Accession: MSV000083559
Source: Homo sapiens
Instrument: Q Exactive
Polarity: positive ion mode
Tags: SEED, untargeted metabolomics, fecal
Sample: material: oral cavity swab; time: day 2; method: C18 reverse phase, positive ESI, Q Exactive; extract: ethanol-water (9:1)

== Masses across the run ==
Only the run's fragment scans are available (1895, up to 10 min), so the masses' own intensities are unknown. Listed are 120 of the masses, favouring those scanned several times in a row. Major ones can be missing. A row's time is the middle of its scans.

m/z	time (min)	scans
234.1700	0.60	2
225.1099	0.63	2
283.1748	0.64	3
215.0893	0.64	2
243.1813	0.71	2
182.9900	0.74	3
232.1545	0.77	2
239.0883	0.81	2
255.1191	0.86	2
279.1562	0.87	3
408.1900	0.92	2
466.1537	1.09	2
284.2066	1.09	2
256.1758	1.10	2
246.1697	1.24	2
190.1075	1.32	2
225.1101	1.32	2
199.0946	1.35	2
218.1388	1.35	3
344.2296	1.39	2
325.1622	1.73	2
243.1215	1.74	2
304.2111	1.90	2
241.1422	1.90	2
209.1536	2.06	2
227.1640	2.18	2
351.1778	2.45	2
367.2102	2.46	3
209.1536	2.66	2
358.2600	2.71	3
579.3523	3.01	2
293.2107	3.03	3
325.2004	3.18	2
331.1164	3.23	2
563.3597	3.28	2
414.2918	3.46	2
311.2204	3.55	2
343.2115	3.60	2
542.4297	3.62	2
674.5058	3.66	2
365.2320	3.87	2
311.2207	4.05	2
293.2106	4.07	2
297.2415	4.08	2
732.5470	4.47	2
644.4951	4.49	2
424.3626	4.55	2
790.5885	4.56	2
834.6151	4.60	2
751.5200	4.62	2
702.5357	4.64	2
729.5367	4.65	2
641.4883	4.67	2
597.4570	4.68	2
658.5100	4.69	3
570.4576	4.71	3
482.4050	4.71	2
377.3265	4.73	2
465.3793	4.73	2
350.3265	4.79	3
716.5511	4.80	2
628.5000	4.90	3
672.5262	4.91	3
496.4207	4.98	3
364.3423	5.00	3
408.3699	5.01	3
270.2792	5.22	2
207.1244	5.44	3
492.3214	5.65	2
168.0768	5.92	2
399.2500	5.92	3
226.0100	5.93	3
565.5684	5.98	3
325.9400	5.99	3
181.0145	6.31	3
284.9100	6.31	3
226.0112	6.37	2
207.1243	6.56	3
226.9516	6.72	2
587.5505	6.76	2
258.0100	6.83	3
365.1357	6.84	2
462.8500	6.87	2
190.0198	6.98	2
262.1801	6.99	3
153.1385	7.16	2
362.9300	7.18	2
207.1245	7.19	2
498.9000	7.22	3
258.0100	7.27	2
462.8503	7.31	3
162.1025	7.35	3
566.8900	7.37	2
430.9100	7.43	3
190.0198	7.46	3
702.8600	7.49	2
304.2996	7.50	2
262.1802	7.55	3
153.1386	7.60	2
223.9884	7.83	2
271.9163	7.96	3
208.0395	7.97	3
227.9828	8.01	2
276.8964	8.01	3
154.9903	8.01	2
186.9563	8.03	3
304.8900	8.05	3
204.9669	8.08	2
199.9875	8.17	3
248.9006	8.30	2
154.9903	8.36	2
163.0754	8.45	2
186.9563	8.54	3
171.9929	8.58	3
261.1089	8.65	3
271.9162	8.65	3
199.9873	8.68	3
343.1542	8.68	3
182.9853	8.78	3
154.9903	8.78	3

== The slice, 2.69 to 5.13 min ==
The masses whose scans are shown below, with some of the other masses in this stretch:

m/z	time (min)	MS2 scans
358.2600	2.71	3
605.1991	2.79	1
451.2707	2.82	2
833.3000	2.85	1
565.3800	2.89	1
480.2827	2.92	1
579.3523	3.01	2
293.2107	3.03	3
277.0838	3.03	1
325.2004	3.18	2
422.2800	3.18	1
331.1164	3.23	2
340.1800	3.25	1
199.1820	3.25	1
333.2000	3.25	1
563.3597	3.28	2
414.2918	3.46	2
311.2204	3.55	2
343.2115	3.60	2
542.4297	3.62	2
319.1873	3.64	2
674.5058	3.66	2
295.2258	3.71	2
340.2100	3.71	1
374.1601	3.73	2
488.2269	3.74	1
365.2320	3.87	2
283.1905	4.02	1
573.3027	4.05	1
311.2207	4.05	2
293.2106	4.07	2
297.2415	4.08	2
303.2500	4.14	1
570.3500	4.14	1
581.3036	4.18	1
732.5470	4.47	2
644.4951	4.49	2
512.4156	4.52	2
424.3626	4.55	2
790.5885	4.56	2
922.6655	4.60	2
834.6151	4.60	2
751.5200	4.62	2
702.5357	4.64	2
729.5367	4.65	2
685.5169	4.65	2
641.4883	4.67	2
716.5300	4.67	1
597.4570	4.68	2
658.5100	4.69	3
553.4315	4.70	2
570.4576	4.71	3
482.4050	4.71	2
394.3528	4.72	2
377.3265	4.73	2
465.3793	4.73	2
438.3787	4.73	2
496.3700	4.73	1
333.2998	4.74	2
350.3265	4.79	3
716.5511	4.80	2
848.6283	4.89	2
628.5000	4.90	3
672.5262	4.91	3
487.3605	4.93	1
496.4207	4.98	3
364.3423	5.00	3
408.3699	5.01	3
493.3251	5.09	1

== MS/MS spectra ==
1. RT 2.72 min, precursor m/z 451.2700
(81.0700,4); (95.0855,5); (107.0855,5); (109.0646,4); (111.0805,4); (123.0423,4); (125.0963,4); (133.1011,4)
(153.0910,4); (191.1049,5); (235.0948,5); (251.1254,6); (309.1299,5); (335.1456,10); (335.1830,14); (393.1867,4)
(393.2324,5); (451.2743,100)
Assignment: Fragments with one fitting formula: 133.1011 C10H13+, 125.0963 C8H13O+, 107.0855 C8H11+, 95.0855 C7H11+, 81.0700 C6H9+. No formula scored well. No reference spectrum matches.

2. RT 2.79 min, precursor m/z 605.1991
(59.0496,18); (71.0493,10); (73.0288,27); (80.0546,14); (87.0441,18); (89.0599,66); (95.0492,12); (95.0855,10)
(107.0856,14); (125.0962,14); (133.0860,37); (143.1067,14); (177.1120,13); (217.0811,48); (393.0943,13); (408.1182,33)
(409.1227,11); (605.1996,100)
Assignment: Fragments with one fitting formula: 107.0856 C8H11+, 89.0599 C4H9O2+, 87.0441 C4H7O2+, 73.0288 C3H5O2+, 59.0496 C3H7O+. Often a marker: 89.0599 (polyethylene glycol unit); isomers are possible. No formula scored well. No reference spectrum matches.

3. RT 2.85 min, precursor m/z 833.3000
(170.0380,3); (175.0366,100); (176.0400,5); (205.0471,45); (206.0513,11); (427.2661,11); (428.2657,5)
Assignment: C42H50NaO16+; most likely C42H50O16 as [M+Na]+. No structure assigned. Confidence 0.80.
Candidates for C42H50O16 [M+Na]+, with the chance of each: COc1cc(C(O)C(CO)Oc2c(OC)cc(C3OCC4C(c5cc(OC)c(OC(CO)C(O)c6ccc(O)c(OC)c6)c(OC)c5)OCC34)cc2OC)ccc1O, p=0.22; COc1cc(C(O)C(CO)Oc2ccc(C(O)C(CO)Oc3c(OC)cc(C4OCC5C(c6cc(OC)c(O)c(OC)c6)OCC45)cc3OC)cc2OC)ccc1O, p=0.06; COc1cc(C(O)C(CO)Oc2c(OC)cc(C(O)C(CO)Oc3c(OC)cc(C4Oc5c(OC)cc(C=CCO)cc5C4CO)cc3OC)cc2OC)ccc1O, p=0.05; COc1cc(C(O)C(CO)Oc2c(OC)cc(C3OCC4C(c5cc(OC)c(OC(CO)C(O)c6cccc(O)c6OC)c(OC)c5)OCC34)cc2OC)ccc1O, p=0.04; something else, p=0.63

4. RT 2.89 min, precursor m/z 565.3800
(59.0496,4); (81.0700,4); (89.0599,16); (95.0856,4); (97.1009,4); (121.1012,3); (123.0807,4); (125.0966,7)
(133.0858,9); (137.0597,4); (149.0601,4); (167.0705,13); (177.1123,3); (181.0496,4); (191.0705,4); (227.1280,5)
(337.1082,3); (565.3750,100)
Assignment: Fragments with one fitting formula: 125.0966 C8H13O+, 123.0807 C8H11O+, 95.0856 C7H11+, 89.0599 C4H9O2+, 59.0496 C3H7O+. Often a marker: 89.0599 (polyethylene glycol unit); isomers are possible. No formula scored well. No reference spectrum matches.

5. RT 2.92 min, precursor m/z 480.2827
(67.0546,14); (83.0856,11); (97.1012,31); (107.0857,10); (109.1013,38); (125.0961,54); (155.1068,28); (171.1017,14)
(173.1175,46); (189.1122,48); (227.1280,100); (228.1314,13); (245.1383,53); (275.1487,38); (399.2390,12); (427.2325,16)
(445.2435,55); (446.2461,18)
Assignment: Fragments: 445.2435 C22H37O9+, 227.1280 C12H19O4+. Tentative composition C22H42NO10+.

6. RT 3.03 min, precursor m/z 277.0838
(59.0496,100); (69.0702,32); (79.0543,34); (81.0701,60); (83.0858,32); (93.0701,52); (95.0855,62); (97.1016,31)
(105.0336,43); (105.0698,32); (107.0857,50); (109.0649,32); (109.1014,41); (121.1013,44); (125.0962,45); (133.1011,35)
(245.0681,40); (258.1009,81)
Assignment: Tentative composition C13H18KO4+. This ion alone may not settle the call. Confidence 0.71.

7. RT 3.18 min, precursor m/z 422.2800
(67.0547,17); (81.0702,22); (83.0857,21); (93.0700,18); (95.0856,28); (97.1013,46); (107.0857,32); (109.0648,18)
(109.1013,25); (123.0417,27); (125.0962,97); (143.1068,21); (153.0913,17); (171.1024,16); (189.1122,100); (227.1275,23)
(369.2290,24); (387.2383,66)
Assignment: Fragments with one fitting formula: 109.1013 C8H13+, 107.0857 C8H11+, 97.1013 C7H13+, 95.0856 C7H11+, 81.0702 C6H9+. No formula scored well. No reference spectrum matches.

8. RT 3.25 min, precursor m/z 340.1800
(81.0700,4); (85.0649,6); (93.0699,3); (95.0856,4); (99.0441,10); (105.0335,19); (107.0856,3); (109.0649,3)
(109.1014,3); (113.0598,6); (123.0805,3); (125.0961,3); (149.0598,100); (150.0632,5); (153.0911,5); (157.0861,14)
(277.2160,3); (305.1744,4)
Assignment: Fragments with one fitting formula: 85.0649 C5H9O+. No formula scored well. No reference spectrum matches.

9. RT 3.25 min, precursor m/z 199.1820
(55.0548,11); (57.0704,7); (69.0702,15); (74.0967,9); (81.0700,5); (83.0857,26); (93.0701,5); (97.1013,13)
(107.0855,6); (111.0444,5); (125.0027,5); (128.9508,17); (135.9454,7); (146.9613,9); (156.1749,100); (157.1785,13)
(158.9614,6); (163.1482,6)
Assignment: Assigned product ions: 156.1749 C10H22N+, 97.1013 C7H13+, 83.0857 C6H11+, 74.0967 C4H12N+, 69.0702 C5H9+, 55.0548 C4H7+. Tentative composition C11H23N2O+. Confidence 0.53.

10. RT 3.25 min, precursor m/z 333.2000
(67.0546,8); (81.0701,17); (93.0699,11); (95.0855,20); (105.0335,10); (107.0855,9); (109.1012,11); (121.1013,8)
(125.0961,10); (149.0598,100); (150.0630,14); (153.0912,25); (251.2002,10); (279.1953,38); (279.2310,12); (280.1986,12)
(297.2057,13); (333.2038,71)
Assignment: Fragments with one fitting formula: 109.1012 C8H13+, 107.0855 C8H11+, 95.0855 C7H11+, 93.0699 C7H9+, 81.0701 C6H9+. No formula scored well. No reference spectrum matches.

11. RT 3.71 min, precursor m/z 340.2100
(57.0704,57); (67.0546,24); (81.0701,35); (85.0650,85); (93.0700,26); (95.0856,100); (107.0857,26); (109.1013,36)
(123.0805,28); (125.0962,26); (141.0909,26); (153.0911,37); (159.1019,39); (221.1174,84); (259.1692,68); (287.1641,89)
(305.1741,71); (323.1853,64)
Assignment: Neutral losses: H2O + NH3 to 305.1741. C18H30NO5+; most likely C18H26O5 as [M+NH4]+. No structure assigned. A better scan would help confirm this. Confidence 0.84.

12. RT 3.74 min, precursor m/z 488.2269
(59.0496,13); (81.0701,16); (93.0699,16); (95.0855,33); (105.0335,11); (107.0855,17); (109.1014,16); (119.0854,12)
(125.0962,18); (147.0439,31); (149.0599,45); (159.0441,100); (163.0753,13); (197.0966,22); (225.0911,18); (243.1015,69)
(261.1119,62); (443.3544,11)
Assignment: Fragments with one fitting formula: 109.1014 C8H13+, 107.0855 C8H11+, 95.0855 C7H11+, 93.0699 C7H9+, 81.0701 C6H9+. Candidate ion formulas, none certain: C26H34NO8+, score 0.43. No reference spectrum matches.

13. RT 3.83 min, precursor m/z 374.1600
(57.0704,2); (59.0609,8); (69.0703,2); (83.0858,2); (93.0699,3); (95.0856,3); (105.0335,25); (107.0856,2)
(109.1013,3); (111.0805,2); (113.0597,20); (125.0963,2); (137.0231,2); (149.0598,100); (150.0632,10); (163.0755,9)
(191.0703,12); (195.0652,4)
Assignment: C20H24NO6+; most likely C20H20O6 as [M+NH4]+. No structure assigned. Confidence 0.90.

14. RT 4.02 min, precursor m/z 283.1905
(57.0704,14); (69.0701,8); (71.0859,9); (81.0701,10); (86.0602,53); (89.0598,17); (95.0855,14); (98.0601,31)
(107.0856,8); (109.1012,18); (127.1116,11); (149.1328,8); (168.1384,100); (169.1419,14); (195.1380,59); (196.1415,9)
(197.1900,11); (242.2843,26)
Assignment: Neutral losses: C3H2O3 to 197.1900. Assigned ions: 195.1380 C12H19O2+, 109.1012 C8H13+. C16H27O4+; most likely C16H26O4 as [M+H]+. No structure assigned. Some main peaks are unassigned, so the spectrum may be mixed.

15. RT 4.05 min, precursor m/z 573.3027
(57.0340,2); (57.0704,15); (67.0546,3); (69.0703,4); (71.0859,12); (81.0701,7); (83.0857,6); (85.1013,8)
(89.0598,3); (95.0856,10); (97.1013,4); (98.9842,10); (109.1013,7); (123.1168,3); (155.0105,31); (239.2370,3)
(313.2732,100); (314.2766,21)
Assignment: Assigned product ions: 313.2732 C19H37O3+, 155.0105 C3H8O5P+, 57.0704 C4H9+. Probably LPI 16:0, C25H49O12P, as [M+H]+. Confidence 0.78.

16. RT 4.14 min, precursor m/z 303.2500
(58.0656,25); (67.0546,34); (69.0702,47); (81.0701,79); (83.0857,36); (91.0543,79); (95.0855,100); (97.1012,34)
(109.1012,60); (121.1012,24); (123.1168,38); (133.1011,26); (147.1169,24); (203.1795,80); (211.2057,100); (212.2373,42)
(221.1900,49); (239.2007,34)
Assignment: Fragments with one fitting formula: 95.0855 C7H11+, 91.0543 C7H7+, 83.0857 C6H11+, 81.0701 C6H9+, 69.0702 C5H9+. Often a marker: 91.0543 (benzyl or tropylium); isomers are possible. No formula scored well. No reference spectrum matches.

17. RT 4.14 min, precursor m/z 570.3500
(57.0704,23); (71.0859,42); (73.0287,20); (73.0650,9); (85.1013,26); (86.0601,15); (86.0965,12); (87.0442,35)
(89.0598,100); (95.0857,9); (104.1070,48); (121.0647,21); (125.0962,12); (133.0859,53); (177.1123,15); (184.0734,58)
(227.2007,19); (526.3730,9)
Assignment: Fragments with one fitting formula: 104.1070 C5H14NO+, 89.0598 C4H9O2+, 87.0442 C4H7O2+, 85.1013 C6H13+, 71.0859 C5H11+. Often a marker: 104.1070 (choline), 89.0598 (polyethylene glycol unit); isomers are possible. No formula scored well. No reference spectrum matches.

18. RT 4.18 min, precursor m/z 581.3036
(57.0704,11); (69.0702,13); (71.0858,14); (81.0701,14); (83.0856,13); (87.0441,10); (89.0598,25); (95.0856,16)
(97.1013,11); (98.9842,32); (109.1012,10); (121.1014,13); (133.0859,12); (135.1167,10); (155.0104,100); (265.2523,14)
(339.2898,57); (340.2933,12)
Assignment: Fragments with one fitting formula: 95.0856 C7H11+, 89.0598 C4H9O2+, 83.0856 C6H11+, 81.0701 C6H9+, 71.0858 C5H11+. Often a marker: 89.0598 (polyethylene glycol unit); isomers are possible. No formula scored well. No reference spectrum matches.

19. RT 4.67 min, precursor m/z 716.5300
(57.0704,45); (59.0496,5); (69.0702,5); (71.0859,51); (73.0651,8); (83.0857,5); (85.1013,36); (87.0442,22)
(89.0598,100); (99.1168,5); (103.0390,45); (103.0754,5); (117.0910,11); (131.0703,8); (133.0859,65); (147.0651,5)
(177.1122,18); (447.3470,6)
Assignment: Candidate ion formulas, none certain: C39H74NO10+, score 0.70. If C39H74NO10+: fragment formulas: 103.0390 C4H7O3+, 71.0859 C5H11+, 57.0704 C4H9+. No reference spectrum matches.

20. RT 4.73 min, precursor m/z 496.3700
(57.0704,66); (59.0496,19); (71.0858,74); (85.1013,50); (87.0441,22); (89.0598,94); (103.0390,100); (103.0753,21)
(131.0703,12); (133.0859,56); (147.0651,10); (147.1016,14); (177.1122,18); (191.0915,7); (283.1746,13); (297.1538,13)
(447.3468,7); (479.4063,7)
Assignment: Fragments with one fitting formula: 103.0390 C4H7O3+, 89.0598 C4H9O2+, 85.1013 C6H13+, 71.0858 C5H11+, 57.0704 C4H9+. Often a marker: 89.0598 (polyethylene glycol unit); isomers are possible. No formula scored well. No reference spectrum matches.

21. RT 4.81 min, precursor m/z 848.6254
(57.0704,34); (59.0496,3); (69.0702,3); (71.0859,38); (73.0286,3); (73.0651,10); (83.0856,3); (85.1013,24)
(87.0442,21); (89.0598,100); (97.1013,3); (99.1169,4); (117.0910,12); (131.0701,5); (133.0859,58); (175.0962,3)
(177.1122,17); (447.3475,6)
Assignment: Tentative composition C42H90NO15+. A better scan would help confirm this. Confidence 0.67.
Candidates for C42H86O15 [M+NH4]+, with the chance of each: CCCCCCCCCCCCCCOCCOCCOCCOCCOCCOCCOCCOCCOCCOCCOCCOCCOCCOCCO, p=0.21; something else, p=0.79

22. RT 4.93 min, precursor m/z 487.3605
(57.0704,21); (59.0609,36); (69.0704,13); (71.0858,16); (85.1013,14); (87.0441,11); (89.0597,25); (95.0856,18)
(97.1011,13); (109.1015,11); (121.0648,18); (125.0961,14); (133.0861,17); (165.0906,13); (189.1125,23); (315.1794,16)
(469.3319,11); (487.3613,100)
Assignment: Tentative composition C25H52NaO7+. This ion alone may not settle the call. Confidence 0.61.

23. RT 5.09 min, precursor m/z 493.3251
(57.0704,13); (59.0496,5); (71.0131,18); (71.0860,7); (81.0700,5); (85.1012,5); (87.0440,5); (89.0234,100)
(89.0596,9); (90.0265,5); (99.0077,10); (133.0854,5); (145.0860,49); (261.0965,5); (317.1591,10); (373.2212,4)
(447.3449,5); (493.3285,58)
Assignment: Fragments with one fitting formula: 99.0077 C4H3O3+, 89.0596 C4H9O2+, 89.0234 C3H5O3+, 71.0131 C3H3O2+, 57.0704 C4H9+. No formula scored well. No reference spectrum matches.

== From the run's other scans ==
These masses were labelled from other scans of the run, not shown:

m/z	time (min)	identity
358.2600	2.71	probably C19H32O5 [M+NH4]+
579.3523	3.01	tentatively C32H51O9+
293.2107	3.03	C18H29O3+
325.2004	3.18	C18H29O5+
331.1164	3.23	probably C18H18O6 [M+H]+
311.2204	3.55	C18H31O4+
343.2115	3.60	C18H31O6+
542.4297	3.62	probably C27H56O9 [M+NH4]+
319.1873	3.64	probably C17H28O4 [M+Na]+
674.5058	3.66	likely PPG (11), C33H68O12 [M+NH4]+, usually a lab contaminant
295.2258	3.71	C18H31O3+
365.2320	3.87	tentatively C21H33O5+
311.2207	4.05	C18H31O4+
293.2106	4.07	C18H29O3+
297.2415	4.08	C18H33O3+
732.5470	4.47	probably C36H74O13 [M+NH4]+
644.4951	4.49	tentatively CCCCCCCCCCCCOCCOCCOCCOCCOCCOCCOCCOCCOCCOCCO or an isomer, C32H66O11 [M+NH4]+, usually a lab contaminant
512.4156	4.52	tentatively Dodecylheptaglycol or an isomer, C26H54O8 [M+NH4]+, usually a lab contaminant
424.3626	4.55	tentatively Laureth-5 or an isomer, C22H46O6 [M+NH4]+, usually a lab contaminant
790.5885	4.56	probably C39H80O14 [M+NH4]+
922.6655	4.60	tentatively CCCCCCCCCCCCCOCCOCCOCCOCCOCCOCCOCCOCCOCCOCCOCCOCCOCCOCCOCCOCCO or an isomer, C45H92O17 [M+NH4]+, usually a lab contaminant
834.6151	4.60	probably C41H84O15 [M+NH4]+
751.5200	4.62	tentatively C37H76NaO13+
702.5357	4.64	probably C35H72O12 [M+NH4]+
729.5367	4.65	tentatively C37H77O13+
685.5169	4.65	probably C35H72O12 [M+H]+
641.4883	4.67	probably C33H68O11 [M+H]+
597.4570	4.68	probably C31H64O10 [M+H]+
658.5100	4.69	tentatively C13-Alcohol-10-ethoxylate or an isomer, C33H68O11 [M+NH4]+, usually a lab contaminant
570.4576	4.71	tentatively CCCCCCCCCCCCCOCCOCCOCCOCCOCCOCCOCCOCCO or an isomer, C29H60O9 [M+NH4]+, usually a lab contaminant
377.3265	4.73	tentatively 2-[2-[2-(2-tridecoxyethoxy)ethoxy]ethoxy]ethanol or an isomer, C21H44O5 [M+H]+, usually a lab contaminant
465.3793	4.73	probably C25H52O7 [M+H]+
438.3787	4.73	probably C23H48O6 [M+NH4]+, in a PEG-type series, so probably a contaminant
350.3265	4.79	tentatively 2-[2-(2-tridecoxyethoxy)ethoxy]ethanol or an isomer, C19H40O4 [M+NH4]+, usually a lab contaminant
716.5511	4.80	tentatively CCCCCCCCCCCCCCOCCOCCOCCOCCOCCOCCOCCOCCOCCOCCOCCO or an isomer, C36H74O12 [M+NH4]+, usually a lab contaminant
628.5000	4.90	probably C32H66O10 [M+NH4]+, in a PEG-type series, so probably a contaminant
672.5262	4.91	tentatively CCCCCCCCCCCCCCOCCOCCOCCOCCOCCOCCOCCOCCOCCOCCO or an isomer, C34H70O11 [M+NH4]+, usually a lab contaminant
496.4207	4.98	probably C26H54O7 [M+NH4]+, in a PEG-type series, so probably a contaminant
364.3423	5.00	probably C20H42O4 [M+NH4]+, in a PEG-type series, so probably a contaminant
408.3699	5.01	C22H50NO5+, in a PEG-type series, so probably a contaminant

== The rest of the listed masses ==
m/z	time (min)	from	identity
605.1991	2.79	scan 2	no label
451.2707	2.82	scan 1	no label
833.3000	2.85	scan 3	probably C42H50O16 [M+Na]+
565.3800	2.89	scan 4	no label
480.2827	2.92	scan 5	tentatively C22H42NO10+
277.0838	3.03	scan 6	tentatively C13H18KO4+
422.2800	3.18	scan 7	no label
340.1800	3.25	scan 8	no label
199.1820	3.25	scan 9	tentatively C11H23N2O+
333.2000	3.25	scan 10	no label
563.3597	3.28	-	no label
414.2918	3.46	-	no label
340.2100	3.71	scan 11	probably C18H26O5 [M+NH4]+
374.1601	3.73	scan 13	probably C20H20O6 [M+NH4]+
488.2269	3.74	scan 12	no label
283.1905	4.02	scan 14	probably C16H26O4 [M+H]+ (the spectrum may be mixed)
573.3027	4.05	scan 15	likely LPI 16:0, C25H49O12P [M+H]+
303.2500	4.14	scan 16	no label
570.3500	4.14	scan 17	no label
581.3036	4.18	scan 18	no label
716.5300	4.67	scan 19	no label
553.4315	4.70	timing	probably [M+H]+ of the molecule that gives 570.4576 (tentatively CCCCCCCCCCCCCOCCOCCOCCOCCOCCOCCOCCOCCO or an isomer), usually a lab contaminant
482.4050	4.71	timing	probably [M+NH4]+ of the molecule that gives 465.3793 (C25H52O7)
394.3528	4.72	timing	probably [M+NH4]+ of the molecule that gives 377.3265 (C21H44O5), usually a lab contaminant
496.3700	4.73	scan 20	no label
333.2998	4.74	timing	probably [M+H]+ of the molecule that gives 350.3265 (tentatively 2-[2-(2-tridecoxyethoxy)ethoxy]ethanol or an isomer), usually a lab contaminant
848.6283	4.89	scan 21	tentatively C42H90NO15+
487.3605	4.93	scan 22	tentatively C25H52NaO7+
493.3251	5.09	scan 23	no label

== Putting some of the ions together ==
- At 4.71 min, 2 masses probably come from one molecule, tentatively CCCCCCCCCCCCCOCCOCCOCCOCCOCCOCCOCCOCCO or an isomer (C29H60O9), usually a lab contaminant: 570.4576 [M+NH4]+ and 553.4315 [M+H]+.
- At 4.73 min, 2 masses probably come from one molecule, tentatively 2-[2-[2-(2-tridecoxyethoxy)ethoxy]ethoxy]ethanol or an isomer (C21H44O5), usually a lab contaminant: 377.3265 [M+H]+ and 394.3528 [M+NH4]+.
- At 4.73 min, 2 masses probably come from one molecule, C25H52O7: 465.3793 [M+H]+ and 482.4050 [M+NH4]+.
- At 4.79 min, 2 masses probably come from one molecule, tentatively 2-[2-(2-tridecoxyethoxy)ethoxy]ethanol or an isomer (C19H40O4), usually a lab contaminant: 350.3265 [M+NH4]+ and 333.2998 [M+H]+.